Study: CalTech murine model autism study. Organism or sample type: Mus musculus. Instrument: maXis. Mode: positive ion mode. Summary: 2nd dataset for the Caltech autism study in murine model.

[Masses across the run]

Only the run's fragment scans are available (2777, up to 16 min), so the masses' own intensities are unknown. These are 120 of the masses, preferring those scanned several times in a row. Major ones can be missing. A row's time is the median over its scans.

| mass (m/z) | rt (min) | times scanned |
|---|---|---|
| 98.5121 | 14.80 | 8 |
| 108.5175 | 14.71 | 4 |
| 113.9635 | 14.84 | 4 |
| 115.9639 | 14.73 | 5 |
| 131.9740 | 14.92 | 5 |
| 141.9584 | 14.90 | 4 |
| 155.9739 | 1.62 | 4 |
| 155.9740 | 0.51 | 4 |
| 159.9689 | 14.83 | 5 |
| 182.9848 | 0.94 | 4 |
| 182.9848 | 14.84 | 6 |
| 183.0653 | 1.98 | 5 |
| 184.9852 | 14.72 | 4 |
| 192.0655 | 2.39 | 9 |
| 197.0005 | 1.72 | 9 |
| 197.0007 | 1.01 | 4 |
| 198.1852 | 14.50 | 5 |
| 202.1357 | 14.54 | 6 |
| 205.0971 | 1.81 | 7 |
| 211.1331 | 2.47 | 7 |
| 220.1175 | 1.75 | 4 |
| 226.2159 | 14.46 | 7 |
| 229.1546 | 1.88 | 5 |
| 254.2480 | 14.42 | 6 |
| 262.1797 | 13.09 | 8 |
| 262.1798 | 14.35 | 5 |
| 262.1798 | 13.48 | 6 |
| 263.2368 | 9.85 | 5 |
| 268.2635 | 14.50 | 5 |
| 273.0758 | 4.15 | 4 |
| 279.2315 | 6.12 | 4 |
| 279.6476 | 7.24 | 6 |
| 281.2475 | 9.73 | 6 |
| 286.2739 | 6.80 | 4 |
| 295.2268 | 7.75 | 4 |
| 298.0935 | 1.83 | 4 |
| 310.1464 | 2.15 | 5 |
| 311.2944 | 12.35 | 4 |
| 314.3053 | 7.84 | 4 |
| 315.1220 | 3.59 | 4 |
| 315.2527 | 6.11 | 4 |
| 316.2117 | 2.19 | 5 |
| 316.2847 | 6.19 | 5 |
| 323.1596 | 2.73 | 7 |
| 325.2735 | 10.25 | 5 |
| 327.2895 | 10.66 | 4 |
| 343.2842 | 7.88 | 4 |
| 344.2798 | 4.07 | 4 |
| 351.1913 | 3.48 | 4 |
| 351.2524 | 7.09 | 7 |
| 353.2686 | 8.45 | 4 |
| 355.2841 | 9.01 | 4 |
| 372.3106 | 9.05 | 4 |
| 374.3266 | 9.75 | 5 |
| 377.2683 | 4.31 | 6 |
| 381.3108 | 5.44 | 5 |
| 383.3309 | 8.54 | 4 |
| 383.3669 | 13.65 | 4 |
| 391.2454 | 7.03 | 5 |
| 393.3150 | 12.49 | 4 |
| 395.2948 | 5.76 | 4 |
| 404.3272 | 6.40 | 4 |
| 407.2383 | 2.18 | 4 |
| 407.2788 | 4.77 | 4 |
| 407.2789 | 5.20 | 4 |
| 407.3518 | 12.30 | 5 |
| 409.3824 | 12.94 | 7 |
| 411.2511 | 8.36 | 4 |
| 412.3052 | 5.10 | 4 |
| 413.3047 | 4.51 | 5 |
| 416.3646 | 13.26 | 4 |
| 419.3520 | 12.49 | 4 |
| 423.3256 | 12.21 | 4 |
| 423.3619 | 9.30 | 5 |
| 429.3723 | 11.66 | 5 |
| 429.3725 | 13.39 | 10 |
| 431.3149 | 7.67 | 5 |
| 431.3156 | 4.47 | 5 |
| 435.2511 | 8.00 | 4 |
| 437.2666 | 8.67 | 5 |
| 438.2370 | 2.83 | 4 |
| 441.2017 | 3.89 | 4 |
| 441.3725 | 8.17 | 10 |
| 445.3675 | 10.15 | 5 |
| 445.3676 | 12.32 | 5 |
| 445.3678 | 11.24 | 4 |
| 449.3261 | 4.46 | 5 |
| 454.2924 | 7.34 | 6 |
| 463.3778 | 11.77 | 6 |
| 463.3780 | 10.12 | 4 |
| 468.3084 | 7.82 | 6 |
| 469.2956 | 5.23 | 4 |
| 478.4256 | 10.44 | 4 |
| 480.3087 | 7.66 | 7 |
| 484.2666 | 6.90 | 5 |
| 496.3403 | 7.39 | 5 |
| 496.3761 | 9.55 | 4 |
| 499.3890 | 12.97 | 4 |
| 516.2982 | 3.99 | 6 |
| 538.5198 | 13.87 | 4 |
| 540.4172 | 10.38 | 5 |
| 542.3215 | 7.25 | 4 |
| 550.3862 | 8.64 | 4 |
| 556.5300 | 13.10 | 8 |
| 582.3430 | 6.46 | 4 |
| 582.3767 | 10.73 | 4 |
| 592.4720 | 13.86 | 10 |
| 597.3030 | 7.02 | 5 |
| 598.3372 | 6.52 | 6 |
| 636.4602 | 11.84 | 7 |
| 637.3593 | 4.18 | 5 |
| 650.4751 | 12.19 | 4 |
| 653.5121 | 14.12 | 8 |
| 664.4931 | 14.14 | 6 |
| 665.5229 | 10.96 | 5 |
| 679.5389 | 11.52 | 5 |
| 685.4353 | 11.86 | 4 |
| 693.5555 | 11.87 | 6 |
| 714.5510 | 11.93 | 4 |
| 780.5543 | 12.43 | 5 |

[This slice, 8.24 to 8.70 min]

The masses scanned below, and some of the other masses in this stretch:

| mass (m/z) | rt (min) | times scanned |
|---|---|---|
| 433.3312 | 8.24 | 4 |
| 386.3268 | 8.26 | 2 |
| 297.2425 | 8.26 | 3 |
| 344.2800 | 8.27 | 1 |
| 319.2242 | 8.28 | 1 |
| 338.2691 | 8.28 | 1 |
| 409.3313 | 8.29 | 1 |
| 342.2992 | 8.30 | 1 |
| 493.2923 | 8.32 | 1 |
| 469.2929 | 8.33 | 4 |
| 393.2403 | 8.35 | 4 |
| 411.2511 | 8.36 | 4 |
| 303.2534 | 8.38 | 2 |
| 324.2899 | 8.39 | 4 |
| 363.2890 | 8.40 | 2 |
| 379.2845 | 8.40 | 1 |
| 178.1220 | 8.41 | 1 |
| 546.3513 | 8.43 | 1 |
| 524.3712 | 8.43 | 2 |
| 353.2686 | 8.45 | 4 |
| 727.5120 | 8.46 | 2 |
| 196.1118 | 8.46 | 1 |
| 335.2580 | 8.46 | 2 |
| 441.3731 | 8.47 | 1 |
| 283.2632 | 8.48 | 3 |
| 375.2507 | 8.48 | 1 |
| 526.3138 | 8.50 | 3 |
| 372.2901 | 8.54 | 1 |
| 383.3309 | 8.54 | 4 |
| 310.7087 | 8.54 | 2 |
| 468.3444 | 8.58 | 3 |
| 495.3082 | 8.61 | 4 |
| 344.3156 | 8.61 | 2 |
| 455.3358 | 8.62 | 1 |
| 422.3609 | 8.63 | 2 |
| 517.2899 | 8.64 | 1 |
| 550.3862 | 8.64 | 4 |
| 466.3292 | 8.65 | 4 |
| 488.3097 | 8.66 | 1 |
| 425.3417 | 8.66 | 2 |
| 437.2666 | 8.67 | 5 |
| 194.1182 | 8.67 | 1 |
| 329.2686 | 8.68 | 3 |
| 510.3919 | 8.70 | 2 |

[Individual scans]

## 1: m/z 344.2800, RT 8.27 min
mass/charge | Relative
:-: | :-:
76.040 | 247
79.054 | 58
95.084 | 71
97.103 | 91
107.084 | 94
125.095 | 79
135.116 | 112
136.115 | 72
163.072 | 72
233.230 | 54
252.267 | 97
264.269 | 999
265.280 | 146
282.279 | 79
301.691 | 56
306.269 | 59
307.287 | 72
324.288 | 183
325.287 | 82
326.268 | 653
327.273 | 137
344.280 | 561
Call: Ion formula probably C19H38NO4+.
Annotated peaks: 344.280 C19H38NO4+ (precursor); 326.268 C19H36NO3+ (loss of H2O); 282.279 C18H36NO+ (loss of CH2O3); 264.269 C18H34N+ (loss of CH4O4); 135.116 C10H15+; 125.095 C8H13O+; 79.054 C6H7+; 76.040 C2H6NO2+

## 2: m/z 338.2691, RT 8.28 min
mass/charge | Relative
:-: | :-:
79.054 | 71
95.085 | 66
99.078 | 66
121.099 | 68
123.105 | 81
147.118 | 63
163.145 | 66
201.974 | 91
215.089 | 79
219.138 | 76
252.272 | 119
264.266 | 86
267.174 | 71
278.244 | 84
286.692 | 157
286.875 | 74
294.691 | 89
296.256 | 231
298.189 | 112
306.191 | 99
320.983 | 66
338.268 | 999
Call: Ion formula probably C20H36NO3+.

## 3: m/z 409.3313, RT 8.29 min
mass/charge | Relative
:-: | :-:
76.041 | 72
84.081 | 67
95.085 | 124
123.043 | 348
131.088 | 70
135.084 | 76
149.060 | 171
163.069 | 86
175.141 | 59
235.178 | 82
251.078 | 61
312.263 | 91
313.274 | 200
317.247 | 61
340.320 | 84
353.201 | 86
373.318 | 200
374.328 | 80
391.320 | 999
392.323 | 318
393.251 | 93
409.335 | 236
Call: Likely formula C25H44O4 ([M+H]+, ion C25H45O4+).
Annotated peaks: 409.335 C25H45O4+ (precursor); 391.320 C25H43O3+ (loss of H2O); 313.274 C19H37O3+ (loss of C6H8O); 149.060 C9H9O2+; 123.043 C7H7O2+; 95.085 C7H11+

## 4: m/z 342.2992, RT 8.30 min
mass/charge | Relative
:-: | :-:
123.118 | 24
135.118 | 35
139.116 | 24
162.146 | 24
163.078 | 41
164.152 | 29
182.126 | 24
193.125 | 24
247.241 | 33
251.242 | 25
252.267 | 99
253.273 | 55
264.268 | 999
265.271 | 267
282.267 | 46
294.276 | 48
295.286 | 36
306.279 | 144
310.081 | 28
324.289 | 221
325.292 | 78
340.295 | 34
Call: Precursor loses H2O to 324.289, 2 H2O to 306.279. Candidate ion formulas, none certain: C20H40NO3+ 0.94. The first would be C20H39NO3 as [M+H]+. Assuming C20H40NO3+: assigned ions: 324.289 C20H38NO2+, 306.279 C20H36NO+, 264.268 C18H34N+. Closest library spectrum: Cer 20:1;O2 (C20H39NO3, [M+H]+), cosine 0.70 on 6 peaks; too weak to name it.

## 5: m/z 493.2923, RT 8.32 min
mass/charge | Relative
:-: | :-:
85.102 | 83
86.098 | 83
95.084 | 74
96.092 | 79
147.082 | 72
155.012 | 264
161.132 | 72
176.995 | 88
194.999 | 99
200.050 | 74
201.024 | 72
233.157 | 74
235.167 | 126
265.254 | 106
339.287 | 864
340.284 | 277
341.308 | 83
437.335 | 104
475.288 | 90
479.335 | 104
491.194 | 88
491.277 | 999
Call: Ion formula probably C29H42NaO5+.

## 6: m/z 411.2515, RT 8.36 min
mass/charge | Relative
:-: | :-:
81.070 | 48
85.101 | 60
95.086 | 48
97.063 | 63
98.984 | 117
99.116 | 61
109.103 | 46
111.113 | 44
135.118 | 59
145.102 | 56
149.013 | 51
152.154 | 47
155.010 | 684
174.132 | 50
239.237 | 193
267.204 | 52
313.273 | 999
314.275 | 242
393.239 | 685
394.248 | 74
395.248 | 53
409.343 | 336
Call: Probably LPA 16:0, C19H39O7P, as [M+H]+.
Annotated peaks: 393.239 C19H38O6P+ (loss of H2O); 313.273 C19H37O3+ (loss of H3PO4); 239.237 C16H31O+; 155.010 C3H8O5P+; 145.102 C11H13+; 99.116 C7H15+; 98.984 H4O4P+; 95.086 C7H11+; 85.101 C6H13+; 81.070 C6H9+

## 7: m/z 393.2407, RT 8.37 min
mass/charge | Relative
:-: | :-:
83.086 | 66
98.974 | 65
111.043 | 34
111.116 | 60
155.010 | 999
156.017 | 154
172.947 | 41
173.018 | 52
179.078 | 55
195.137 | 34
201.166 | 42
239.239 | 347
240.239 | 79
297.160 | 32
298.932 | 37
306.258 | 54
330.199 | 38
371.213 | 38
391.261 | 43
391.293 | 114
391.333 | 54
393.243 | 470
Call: Appears at about the same time as scan 6, and together they fit one molecule, C19H39O7P, as [M+H]+ there and [M+H-H2O]+ here. The ion is then C19H38O6P+.
Structure candidates for C19H37O6P [M+H]+, most likely first: CPA(16:0/0:0), CCCCCCCCCCCCCCCC(=O)OCC1COP(=O)(O)O1, p=32%; not listed, p=68%
Annotated peaks: 393.243 C19H38O6P+ (precursor); 155.010 C3H8O5P+; 111.116 C8H15+; 83.086 C6H11+

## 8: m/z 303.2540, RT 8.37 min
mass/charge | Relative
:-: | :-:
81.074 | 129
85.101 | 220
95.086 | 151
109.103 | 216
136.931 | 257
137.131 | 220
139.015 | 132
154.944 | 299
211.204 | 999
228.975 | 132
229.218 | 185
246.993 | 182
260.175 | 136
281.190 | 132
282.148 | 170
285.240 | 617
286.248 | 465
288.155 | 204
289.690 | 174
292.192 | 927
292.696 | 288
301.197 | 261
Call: Ion formula C17H35O4+; adduct and structure open. A better scan would help confirm this. Some main peaks are unassigned, so the spectrum may be mixed.

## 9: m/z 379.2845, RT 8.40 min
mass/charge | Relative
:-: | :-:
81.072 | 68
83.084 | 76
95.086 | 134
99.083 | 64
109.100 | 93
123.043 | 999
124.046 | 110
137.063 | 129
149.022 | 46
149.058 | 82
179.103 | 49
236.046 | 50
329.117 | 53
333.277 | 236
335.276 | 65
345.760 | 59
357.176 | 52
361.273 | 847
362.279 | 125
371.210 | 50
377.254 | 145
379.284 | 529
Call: Likely formula C23H38O4 ([M+H]+, ion C23H39O4+). A better scan would help confirm this.
Annotated peaks: 379.284 C23H39O4+ (precursor); 361.273 C23H37O3+ (loss of H2O); 149.022 C8H5O3+; 123.043 C7H7O2+; 95.086 C7H11+

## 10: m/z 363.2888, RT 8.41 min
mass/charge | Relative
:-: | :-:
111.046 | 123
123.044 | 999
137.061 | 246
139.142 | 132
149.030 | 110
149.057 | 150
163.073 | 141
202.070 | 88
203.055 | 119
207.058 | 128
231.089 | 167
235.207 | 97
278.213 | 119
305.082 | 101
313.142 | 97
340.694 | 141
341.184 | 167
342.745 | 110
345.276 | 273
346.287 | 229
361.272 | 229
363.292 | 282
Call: Ion formula probably C23H39O3+. May be an in-source fragment.

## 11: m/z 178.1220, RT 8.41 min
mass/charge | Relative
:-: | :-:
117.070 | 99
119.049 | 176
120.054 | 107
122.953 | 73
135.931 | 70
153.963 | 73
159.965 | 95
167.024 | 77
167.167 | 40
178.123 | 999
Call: Ion formula C11H16NO+; adduct and structure open. A better scan would help confirm this.

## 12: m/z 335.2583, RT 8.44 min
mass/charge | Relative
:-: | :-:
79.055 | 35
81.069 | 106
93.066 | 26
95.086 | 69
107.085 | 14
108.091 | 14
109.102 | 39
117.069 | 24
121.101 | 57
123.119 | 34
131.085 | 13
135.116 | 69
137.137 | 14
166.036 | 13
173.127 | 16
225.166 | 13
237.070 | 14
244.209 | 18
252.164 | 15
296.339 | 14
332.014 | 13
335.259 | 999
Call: Ion formula C21H35O3+; adduct and structure open.
Annotated peaks: 335.259 C21H35O3+ (precursor); 135.116 C10H15+; 131.085 C10H11+; 121.101 C9H13+; 117.069 C9H9+; 109.102 C8H13+; 107.085 C8H11+; 95.086 C7H11+; 81.069 C6H9+; 79.055 C6H7+

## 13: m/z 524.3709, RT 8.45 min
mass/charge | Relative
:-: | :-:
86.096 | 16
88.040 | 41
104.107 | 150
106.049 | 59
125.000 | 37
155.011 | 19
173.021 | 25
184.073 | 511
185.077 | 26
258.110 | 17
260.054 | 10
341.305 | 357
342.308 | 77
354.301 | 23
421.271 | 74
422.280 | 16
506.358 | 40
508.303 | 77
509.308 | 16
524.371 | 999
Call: lysophosphatidylcholine; LPC 18:0; C26H54NO7P; [M+H]+. Branching and the place of the chain on the backbone are not determined.
Annotated peaks: 524.371 C26H55NO7P+ (precursor); 421.271 C21H42O6P+; 354.301 C21H40NO3+; 341.305 C21H41O3+; 184.073 C5H15NO4P+; 173.021 C3H10O6P+; 125.000 C2H6O4P+; 106.049 C3H8NO3+; 104.107 C5H14NO+; 88.040 C3H6NO2+

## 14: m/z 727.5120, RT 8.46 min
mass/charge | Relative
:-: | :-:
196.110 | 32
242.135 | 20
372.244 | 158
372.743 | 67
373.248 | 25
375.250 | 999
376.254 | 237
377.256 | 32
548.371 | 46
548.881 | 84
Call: Ion formula C42H72NaO8+; adduct and structure open.
Annotated peaks: 375.250 C21H36NaO4+; 372.244 C27H32O+•

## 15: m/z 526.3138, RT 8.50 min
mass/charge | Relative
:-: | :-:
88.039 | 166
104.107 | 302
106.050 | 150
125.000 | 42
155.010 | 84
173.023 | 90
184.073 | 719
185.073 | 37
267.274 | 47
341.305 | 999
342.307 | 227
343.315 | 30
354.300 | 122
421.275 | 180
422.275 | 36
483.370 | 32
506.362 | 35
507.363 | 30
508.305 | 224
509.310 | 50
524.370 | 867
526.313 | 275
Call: [M+H]+ of LPS 18:0, C24H48NO9P.
Annotated peaks: 526.313 C24H49NO9P+ (precursor); 354.300 C21H40NO3+; 341.305 C21H41O3+; 184.073 C5H15NO4P+; 155.010 C3H8O5P+; 125.000 C2H6O4P+; 106.050 C3H8NO3+; 104.107 C5H14NO+; 88.039 C3H6NO2+

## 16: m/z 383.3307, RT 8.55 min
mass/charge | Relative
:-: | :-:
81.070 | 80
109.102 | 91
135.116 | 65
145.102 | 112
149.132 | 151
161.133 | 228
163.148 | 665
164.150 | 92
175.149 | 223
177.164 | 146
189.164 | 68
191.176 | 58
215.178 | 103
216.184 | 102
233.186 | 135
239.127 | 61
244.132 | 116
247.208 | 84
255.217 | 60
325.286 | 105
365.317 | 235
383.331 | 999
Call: Ion formula C27H43O+; adduct and structure open.
Annotated peaks: 383.331 C27H43O+ (precursor); 215.178 C16H23+; 189.164 C14H21+; 177.164 C13H21+; 175.149 C13H19+; 163.148 C12H19+; 161.133 C12H17+; 149.132 C11H17+; 135.116 C10H15+; 109.102 C8H13+; 81.070 C6H9+

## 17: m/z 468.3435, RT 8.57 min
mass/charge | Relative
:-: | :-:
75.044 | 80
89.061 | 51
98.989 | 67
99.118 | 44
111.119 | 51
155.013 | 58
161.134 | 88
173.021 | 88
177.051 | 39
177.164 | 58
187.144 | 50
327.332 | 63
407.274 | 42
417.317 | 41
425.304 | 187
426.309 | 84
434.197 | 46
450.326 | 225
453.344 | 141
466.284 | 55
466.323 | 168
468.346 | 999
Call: Ion formula C23H51NO6P+; adduct and structure open. A better scan would help confirm this.

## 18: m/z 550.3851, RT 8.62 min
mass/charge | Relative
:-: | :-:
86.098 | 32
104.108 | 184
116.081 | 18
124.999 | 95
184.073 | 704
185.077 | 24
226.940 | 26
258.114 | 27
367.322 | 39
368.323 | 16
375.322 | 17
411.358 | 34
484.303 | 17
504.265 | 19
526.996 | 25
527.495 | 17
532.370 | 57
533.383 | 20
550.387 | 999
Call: Level 3: LPC 20:1 | C28H56NO7P | [M+H]+. Double-bond position and branching are not determined.
Annotated peaks: 550.387 C28H57NO7P+ (precursor); 367.322 C23H43O3+; 184.073 C5H15NO4P+; 124.999 C2H6O4P+; 104.108 C5H14NO+

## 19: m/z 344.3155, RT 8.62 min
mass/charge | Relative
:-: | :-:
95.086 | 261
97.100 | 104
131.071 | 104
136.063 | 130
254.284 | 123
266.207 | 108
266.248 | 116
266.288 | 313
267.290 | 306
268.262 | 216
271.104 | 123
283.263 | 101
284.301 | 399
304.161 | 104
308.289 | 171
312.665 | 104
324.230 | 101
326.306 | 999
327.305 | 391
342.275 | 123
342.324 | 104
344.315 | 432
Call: Tentatively the lipid Cer 20:0;O2 (C20H41NO3, [M+H]+).

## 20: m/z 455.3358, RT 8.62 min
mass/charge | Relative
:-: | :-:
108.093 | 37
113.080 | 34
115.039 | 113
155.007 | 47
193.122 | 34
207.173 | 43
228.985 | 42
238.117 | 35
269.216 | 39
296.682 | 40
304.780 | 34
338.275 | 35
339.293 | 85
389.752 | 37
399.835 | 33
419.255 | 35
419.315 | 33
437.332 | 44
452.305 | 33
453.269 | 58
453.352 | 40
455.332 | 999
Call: Precursor loses 2 H2O to 419.315. Fragments with one fitting formula: 115.039 C5H7O3+. No confident formula. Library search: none.

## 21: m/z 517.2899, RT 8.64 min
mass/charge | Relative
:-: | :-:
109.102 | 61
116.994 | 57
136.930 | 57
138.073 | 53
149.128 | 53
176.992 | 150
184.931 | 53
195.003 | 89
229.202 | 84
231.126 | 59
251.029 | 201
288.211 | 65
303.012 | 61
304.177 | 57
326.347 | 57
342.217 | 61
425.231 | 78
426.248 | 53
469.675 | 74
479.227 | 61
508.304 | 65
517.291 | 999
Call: Ion formula probably C24H47NaO8P+.

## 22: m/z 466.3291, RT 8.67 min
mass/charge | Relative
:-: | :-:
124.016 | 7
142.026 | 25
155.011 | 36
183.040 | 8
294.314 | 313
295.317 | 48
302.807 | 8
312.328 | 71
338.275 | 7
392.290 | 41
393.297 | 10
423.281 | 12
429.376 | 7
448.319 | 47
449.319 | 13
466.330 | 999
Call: Tentatively the lipid LPE O-18:1 (C23H48NO6P, [M+H]+). A better scan would help confirm this.
Annotated peaks: 466.330 C23H49NO6P+ (precursor); 448.319 C23H47NO5P+ (loss of H2O); 294.314 C20H40N+; 155.011 C3H8O5P+; 142.026 C2H9NO4P+

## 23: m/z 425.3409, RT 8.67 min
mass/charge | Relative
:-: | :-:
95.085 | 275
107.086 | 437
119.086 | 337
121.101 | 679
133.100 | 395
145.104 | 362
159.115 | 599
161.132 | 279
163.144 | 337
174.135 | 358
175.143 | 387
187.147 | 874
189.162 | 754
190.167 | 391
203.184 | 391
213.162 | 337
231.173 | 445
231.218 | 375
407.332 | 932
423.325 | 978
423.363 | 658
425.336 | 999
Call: Fragments with one fitting formula: 163.144 C7H19N2O2+, 161.132 C12H17+, 121.101 C9H13+, 119.086 C9H11+, 107.086 C8H11+, 95.085 C7H11+. No confident formula. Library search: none.

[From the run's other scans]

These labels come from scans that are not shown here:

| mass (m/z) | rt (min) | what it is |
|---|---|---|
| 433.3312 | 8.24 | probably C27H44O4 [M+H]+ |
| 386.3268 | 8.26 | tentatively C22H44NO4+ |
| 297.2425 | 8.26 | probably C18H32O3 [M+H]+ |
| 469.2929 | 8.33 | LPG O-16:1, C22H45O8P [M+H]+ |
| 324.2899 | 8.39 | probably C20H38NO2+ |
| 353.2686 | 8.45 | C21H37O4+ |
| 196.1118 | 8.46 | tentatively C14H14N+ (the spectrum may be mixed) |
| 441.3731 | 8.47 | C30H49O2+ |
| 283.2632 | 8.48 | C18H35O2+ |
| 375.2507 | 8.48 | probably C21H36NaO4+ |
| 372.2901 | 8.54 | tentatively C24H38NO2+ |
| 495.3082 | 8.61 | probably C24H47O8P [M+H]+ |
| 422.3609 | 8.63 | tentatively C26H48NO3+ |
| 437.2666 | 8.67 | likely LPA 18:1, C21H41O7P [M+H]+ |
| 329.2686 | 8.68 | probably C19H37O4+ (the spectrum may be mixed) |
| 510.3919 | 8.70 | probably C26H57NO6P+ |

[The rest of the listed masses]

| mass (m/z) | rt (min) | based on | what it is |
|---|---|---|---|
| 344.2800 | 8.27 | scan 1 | tentatively C19H38NO4+ |
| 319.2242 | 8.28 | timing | probably [M+Na]+ of the molecule that gives 297.2425 (C18H32O3) |
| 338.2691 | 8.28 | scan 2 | tentatively C20H36NO3+ |
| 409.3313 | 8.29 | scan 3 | probably C25H44O4 [M+H]+ |
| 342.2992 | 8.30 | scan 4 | not assigned |
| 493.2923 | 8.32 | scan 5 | tentatively C29H42NaO5+ |
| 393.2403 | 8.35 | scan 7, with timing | probably [M+H-H2O]+ of the molecule that gives 411.2511 (likely LPA 16:0) |
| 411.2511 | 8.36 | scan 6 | likely LPA 16:0, C19H39O7P [M+H]+ |
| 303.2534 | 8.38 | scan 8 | probably C17H35O4+ (the spectrum may be mixed) |
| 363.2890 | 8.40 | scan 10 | tentatively C23H39O3+ |
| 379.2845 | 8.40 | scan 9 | probably C23H38O4 [M+H]+ |
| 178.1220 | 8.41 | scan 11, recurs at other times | probably C11H16NO+ (perhaps background, or a peak's tail) |
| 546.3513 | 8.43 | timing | probably [M+Na]+ of the molecule that gives 524.3712 (LPC 18:0) |
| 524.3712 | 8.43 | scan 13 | LPC 18:0, C26H54NO7P [M+H]+ |
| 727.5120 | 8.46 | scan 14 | C42H72NaO8+ |
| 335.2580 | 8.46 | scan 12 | C21H35O3+ |
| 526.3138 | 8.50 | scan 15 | LPS 18:0, C24H48NO9P [M+H]+ |
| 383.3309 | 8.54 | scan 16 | C27H43O+ |
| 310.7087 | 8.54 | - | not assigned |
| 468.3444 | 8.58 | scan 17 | probably C23H51NO6P+ |
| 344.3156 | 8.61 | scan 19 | tentatively Cer 20:0;O2, C20H41NO3 [M+H]+ |
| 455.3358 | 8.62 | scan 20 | not assigned |
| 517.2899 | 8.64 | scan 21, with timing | probably [M+Na]+ of the molecule that gives 495.3082 (C24H47O8P) |
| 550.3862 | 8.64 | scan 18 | LPC 20:1, C28H56NO7P [M+H]+ |
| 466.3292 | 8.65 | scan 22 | tentatively LPE O-18:1, C23H48NO6P [M+H]+ |
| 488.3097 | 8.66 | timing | probably [M+Na]+ of the molecule that gives 466.3292 (tentatively LPE O-18:1) |
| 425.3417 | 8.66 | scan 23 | not assigned |
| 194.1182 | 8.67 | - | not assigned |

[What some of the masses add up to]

- At 8.26 min, 2 masses probably come from one molecule, C18H32O3: 297.2425 [M+H]+ and 319.2242 [M+Na]+.
- At 8.36 min, 2 masses probably come from one molecule, likely LPA 16:0 (C19H39O7P): 411.2511 [M+H]+ and 393.2403 [M+H-H2O]+.
- At 8.43 min, 2 masses probably come from one molecule, LPC 18:0 (C26H54NO7P): 524.3712 [M+H]+ and 546.3513 [M+Na]+.
- At 8.61 min, 2 masses probably come from one molecule, C24H47O8P: 495.3082 [M+H]+ and 517.2899 [M+Na]+.
- At 8.65 min, 2 masses probably come from one molecule, tentatively LPE O-18:1 (C23H48NO6P): 466.3292 [M+H]+ and 488.3097 [M+Na]+.